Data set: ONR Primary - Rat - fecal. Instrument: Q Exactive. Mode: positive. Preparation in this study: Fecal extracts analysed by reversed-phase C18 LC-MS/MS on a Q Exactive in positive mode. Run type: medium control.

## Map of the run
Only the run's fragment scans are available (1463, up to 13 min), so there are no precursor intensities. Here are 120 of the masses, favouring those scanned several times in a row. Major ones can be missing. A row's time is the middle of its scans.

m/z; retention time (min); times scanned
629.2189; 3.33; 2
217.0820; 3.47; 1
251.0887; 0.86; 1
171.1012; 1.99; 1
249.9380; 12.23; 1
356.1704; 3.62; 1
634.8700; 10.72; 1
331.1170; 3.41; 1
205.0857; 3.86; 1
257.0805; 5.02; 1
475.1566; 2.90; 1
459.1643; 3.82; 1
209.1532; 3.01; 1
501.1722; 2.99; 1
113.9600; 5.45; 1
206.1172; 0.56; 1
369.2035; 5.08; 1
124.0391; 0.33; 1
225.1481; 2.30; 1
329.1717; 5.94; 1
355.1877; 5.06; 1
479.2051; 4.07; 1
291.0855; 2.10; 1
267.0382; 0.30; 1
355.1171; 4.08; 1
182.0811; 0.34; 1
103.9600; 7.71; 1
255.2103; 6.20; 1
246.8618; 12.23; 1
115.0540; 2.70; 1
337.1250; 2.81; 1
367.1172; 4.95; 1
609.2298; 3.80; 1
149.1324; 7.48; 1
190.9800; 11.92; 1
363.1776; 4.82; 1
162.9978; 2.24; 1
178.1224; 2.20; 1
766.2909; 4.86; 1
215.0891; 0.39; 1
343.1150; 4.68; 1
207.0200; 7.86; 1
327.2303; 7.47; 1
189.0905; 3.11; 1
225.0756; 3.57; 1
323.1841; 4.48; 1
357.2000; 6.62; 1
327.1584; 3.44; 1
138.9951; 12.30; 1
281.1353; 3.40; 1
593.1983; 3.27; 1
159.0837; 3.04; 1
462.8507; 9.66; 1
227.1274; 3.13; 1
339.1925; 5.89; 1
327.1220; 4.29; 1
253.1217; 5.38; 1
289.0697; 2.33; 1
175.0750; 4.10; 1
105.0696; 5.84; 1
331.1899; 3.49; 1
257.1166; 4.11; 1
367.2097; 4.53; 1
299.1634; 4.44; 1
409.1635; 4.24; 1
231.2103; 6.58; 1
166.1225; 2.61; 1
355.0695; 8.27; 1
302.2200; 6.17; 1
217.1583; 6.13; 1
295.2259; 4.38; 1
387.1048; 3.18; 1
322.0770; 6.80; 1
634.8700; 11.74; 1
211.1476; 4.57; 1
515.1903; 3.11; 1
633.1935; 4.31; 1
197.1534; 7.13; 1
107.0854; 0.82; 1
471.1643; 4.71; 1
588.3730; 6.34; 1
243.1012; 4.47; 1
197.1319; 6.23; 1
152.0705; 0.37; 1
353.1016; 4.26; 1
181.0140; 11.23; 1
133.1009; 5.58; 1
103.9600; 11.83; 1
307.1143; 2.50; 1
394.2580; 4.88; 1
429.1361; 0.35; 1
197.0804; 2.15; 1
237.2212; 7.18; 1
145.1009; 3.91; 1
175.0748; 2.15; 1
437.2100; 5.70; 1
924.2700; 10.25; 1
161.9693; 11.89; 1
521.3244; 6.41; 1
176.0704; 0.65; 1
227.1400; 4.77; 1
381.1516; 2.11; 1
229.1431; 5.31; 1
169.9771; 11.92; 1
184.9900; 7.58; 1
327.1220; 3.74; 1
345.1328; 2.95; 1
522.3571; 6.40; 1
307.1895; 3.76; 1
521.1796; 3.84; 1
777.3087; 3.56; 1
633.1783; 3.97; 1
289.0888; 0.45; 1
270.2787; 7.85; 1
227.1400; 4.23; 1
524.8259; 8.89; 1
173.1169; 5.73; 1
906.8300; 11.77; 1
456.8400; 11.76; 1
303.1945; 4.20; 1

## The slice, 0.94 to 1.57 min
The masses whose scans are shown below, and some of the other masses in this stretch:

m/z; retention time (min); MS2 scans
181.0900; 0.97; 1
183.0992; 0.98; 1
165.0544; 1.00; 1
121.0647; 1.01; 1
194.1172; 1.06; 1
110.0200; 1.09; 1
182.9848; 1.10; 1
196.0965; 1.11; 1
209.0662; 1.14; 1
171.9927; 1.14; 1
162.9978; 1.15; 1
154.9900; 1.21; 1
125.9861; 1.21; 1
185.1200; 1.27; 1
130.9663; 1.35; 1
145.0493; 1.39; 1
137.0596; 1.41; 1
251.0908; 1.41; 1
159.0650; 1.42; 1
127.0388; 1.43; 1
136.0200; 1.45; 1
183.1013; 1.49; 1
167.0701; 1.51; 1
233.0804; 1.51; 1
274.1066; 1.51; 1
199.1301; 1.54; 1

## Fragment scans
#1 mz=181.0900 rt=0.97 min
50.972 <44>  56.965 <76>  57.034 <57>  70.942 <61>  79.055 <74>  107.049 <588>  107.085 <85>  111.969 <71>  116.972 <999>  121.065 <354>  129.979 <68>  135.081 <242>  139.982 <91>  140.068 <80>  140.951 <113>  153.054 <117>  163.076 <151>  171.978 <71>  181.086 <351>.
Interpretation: By mass alone: 107.085 C8H11+. Formula: undetermined. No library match.

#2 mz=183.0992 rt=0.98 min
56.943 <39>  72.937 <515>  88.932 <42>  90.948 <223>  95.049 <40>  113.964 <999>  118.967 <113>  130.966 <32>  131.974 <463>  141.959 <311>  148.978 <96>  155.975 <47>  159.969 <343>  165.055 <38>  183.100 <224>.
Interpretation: Reads as inorganic or metal-containing ion. (p = 0.80)

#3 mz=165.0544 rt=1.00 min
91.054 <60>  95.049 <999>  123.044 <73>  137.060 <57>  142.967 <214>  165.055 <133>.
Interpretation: Composition C9H9O3+; not identified further. (p = 1.00).
Peak formulas, by exact mass: 165.055 C9H9O3+ (precursor) | 137.060 C8H9O2+ | 123.044 C7H7O2+ | 95.049 C6H7O+ | 91.054 C7H7+

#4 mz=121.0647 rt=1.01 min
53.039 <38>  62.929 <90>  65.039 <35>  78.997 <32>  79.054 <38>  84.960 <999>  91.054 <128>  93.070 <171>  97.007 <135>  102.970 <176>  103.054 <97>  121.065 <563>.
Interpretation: Composition C8H9O+; not identified further. Some main peaks are unassigned, so the spectrum may be mixed.

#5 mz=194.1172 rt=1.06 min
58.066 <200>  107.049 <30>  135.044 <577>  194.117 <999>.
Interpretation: Tentatively (4-carboxyphenyl)methyl-trimethylazanium, C[N+](C)(C)Cc1ccc(C(=O)O)cc1 or a related isomer (C11H16NO2, [M]+). (p = 0.52).
Peak formulas, by exact mass: 194.117 C11H16NO2+ (precursor) | 135.044 C8H7O2+ | 107.049 C7H7O+ | 58.066 C3H8N+
Candidates for C11H16NO2 [M]+, with the chance of each: (4-carboxyphenyl)methyl-trimethylazanium, C[N+](C)(C)Cc1ccc(C(=O)O)cc1 0.48 | (3-carboxyphenyl)methyl-trimethylazanium, C[N+](C)(C)Cc1cccc(C(=O)O)c1 0.06 | something else 0.46

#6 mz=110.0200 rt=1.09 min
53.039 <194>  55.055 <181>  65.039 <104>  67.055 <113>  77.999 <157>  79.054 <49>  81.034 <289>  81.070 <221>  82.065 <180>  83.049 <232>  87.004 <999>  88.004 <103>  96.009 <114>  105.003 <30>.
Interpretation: Reads as inorganic or metal-containing ion. This scan alone may not settle the call. (p = 0.90)

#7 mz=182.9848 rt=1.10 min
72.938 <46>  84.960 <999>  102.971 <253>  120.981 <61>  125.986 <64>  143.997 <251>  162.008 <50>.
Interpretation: Reads as inorganic or metal-containing ion. This scan alone may not settle the call. (p = 0.78)

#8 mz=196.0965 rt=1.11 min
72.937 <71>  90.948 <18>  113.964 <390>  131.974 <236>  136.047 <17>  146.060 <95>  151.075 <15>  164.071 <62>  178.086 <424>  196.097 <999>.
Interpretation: Tentative composition C10H14NO3+. Another ion of the same compound would help confirm this.

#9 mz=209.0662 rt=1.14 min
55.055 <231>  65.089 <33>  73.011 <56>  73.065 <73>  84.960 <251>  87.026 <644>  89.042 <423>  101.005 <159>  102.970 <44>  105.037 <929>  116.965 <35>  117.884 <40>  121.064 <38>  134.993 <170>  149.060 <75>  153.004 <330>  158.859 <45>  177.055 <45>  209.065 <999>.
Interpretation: The ion at 105.037 would be the monomer if this is a proton-bound dimer. Losses from the precursor: C4H8 to 153.004. Candidate ion formulas, none certain: C8H17O2S2+, score 0.83. If right, neutral C8H16O2S2, [M+H]+. Under C8H17O2S2+: fragment formulas: 153.004 C4H9O2S2+, 134.993 C4H7OS2+, 105.037 C4H9OS+, 101.005 C4H5OS+, 89.042 C4H9S+, 87.026 C4H7S+, 73.065 C4H9O+, 73.011 C3H5S+, 55.055 C4H7+. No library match.

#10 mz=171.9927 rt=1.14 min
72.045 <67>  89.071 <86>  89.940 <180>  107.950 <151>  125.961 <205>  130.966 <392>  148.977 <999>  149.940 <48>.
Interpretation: Reads as inorganic or metal-containing ion. (p = 0.80)

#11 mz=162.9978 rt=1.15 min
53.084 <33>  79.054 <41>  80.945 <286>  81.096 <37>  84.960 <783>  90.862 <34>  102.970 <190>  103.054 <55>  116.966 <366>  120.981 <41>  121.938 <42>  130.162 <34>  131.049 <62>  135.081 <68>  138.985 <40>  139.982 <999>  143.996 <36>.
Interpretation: Reads as inorganic or metal-containing ion. (p = 0.80)

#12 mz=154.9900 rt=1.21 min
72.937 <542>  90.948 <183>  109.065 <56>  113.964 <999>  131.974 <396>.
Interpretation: Reads as inorganic or metal-containing ion. (p = 0.80)

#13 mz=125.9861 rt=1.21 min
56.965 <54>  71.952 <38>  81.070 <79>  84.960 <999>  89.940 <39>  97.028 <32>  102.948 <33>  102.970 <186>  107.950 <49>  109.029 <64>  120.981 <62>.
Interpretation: Likely calcium adduct ion: CaC3H4NO2+. (p = 0.65)

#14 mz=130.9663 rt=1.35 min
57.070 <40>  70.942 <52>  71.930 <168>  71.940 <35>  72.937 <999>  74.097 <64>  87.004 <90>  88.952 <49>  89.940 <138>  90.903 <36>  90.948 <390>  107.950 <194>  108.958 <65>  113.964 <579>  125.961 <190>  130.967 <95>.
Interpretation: Reads as inorganic or metal-containing ion. (p = 0.80)

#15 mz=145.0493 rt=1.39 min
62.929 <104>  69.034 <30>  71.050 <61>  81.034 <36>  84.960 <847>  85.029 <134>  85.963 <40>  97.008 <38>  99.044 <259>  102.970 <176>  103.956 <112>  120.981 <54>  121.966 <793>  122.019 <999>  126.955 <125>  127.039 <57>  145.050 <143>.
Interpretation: Tentative composition C6H9O4+. Some main peaks are unassigned, so the spectrum may be mixed.

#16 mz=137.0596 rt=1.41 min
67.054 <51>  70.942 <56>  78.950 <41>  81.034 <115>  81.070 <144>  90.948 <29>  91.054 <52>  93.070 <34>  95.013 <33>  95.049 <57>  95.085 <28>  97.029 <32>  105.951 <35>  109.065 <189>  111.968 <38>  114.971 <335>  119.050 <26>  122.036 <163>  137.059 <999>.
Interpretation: Composition C8H9O2+; not identified further. (p = 1.00).
Peak formulas, by exact mass: 137.059 C8H9O2+ (precursor) | 122.036 C7H6O2+• | 119.050 C8H7O+ | 109.065 C7H9O+ | 97.029 C5H5O2+ | 95.049 C6H7O+ | 95.013 C5H3O2+ | 93.070 C7H9+ | 91.054 C7H7+ | 81.070 C6H9+ | 81.034 C5H5O+ | 67.054 C5H7+

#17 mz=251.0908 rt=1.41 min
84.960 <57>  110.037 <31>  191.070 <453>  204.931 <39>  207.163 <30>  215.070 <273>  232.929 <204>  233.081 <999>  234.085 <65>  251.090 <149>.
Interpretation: Tentatively Citrinin, CC1=C2C(=COC(C)C2C)C(=O)C(C(=O)O)=C1O (C13H14O5, [M+H]+). (p = 0.52).
Peak formulas, by exact mass: 251.090 C13H15O5+ (precursor) | 233.081 C13H13O4+ | 215.070 C13H11O3+ | 191.070 C11H11O3+
Candidates for C13H14O5 [M+H]+, with the chance of each: Citrinin, CC1=C2C(=COC(C)C2C)C(=O)C(C(=O)O)=C1O 0.52 | something else 0.48

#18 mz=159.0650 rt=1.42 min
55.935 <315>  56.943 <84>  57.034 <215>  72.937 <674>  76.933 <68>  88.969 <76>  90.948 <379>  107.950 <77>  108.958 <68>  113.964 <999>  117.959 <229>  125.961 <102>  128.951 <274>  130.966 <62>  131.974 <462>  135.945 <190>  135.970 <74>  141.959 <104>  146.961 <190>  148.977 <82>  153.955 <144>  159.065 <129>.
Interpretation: Tentative composition C7H11O4+. The call may need more than this one scan. Some main peaks are unassigned, so the spectrum may be mixed.

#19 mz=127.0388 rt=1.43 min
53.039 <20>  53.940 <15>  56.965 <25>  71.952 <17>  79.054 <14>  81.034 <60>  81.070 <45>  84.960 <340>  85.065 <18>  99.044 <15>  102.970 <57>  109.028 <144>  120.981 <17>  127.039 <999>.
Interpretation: Composition C6H7O3+; not identified further.

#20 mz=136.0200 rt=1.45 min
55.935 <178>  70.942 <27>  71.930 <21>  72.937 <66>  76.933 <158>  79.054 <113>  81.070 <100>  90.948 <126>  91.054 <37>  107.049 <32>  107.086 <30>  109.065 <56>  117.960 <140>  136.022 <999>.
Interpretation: Formula: undetermined. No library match.

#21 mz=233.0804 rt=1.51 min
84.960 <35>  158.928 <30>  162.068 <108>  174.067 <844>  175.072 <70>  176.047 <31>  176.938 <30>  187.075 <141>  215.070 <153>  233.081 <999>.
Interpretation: Composition C13H13O4+; not identified further. (p = 0.99). Class: Naphthalenes.
Peak formulas, by exact mass: 233.081 C13H13O4+ (precursor) | 215.070 C13H11O3+ | 187.075 C12H11O2+ | 174.067 C11H10O2+• | 162.068 C10H10O2+•

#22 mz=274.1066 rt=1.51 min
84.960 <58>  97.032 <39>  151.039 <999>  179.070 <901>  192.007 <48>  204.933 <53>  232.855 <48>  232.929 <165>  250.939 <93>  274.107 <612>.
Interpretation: Composition C15H16NO4+; not identified further. Another ion of the same compound would help confirm this. (p = 0.95).
Peak formulas, by exact mass: 274.107 C15H16NO4+ (precursor) | 179.070 C10H11O3+ | 151.039 C8H7O3+

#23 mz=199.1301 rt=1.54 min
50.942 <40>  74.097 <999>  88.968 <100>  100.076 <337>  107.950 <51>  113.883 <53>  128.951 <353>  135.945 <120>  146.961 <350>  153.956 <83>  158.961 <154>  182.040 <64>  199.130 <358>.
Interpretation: By mass alone: 74.097 C4H12N+. Formula: undetermined. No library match.

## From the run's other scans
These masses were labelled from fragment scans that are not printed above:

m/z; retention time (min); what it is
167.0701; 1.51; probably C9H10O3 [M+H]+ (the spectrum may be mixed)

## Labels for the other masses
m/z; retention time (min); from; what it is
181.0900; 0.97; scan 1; unassigned
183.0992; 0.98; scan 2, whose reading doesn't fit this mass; unassigned
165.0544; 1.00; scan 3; C9H9O3+
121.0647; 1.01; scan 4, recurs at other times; probably C8H9O+ (the spectrum may be mixed) (perhaps background, or a peak's tail)
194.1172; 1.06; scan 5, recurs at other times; tentatively (4-carboxyphenyl)methyl-trimethylazanium or an isomer, C11H16NO2 [M]+, usually a lab contaminant (perhaps background, or a peak's tail)
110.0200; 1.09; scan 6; probably an inorganic or metal-containing ion
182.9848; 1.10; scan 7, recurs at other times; probably an inorganic or metal-containing ion (perhaps background, or a peak's tail)
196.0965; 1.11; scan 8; tentatively C10H14NO3+
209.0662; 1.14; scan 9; unassigned
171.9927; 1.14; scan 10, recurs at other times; probably an inorganic or metal-containing ion (perhaps background, or a peak's tail)
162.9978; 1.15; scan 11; probably an inorganic or metal-containing ion
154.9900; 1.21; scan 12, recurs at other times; probably an inorganic or metal-containing ion (perhaps background, or a peak's tail)
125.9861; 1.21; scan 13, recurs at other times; probably a calcium adduct ion (perhaps background, or a peak's tail)
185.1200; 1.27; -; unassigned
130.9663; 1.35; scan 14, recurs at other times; probably an inorganic or metal-containing ion (perhaps background, or a peak's tail)
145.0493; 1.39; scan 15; tentatively C6H9O4+ (the spectrum may be mixed)
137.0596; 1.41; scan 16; C8H9O2+
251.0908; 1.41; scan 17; tentatively Citrinin, C13H14O5 [M+H]+
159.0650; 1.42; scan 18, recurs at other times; tentatively C7H11O4+ (the spectrum may be mixed) (perhaps background, or a peak's tail)
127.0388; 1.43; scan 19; probably C6H7O3+
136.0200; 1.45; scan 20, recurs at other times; unassigned (perhaps background, or a peak's tail)
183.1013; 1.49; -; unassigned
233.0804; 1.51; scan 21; C13H13O4+
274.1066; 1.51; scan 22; probably C15H16NO4+
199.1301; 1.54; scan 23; unassigned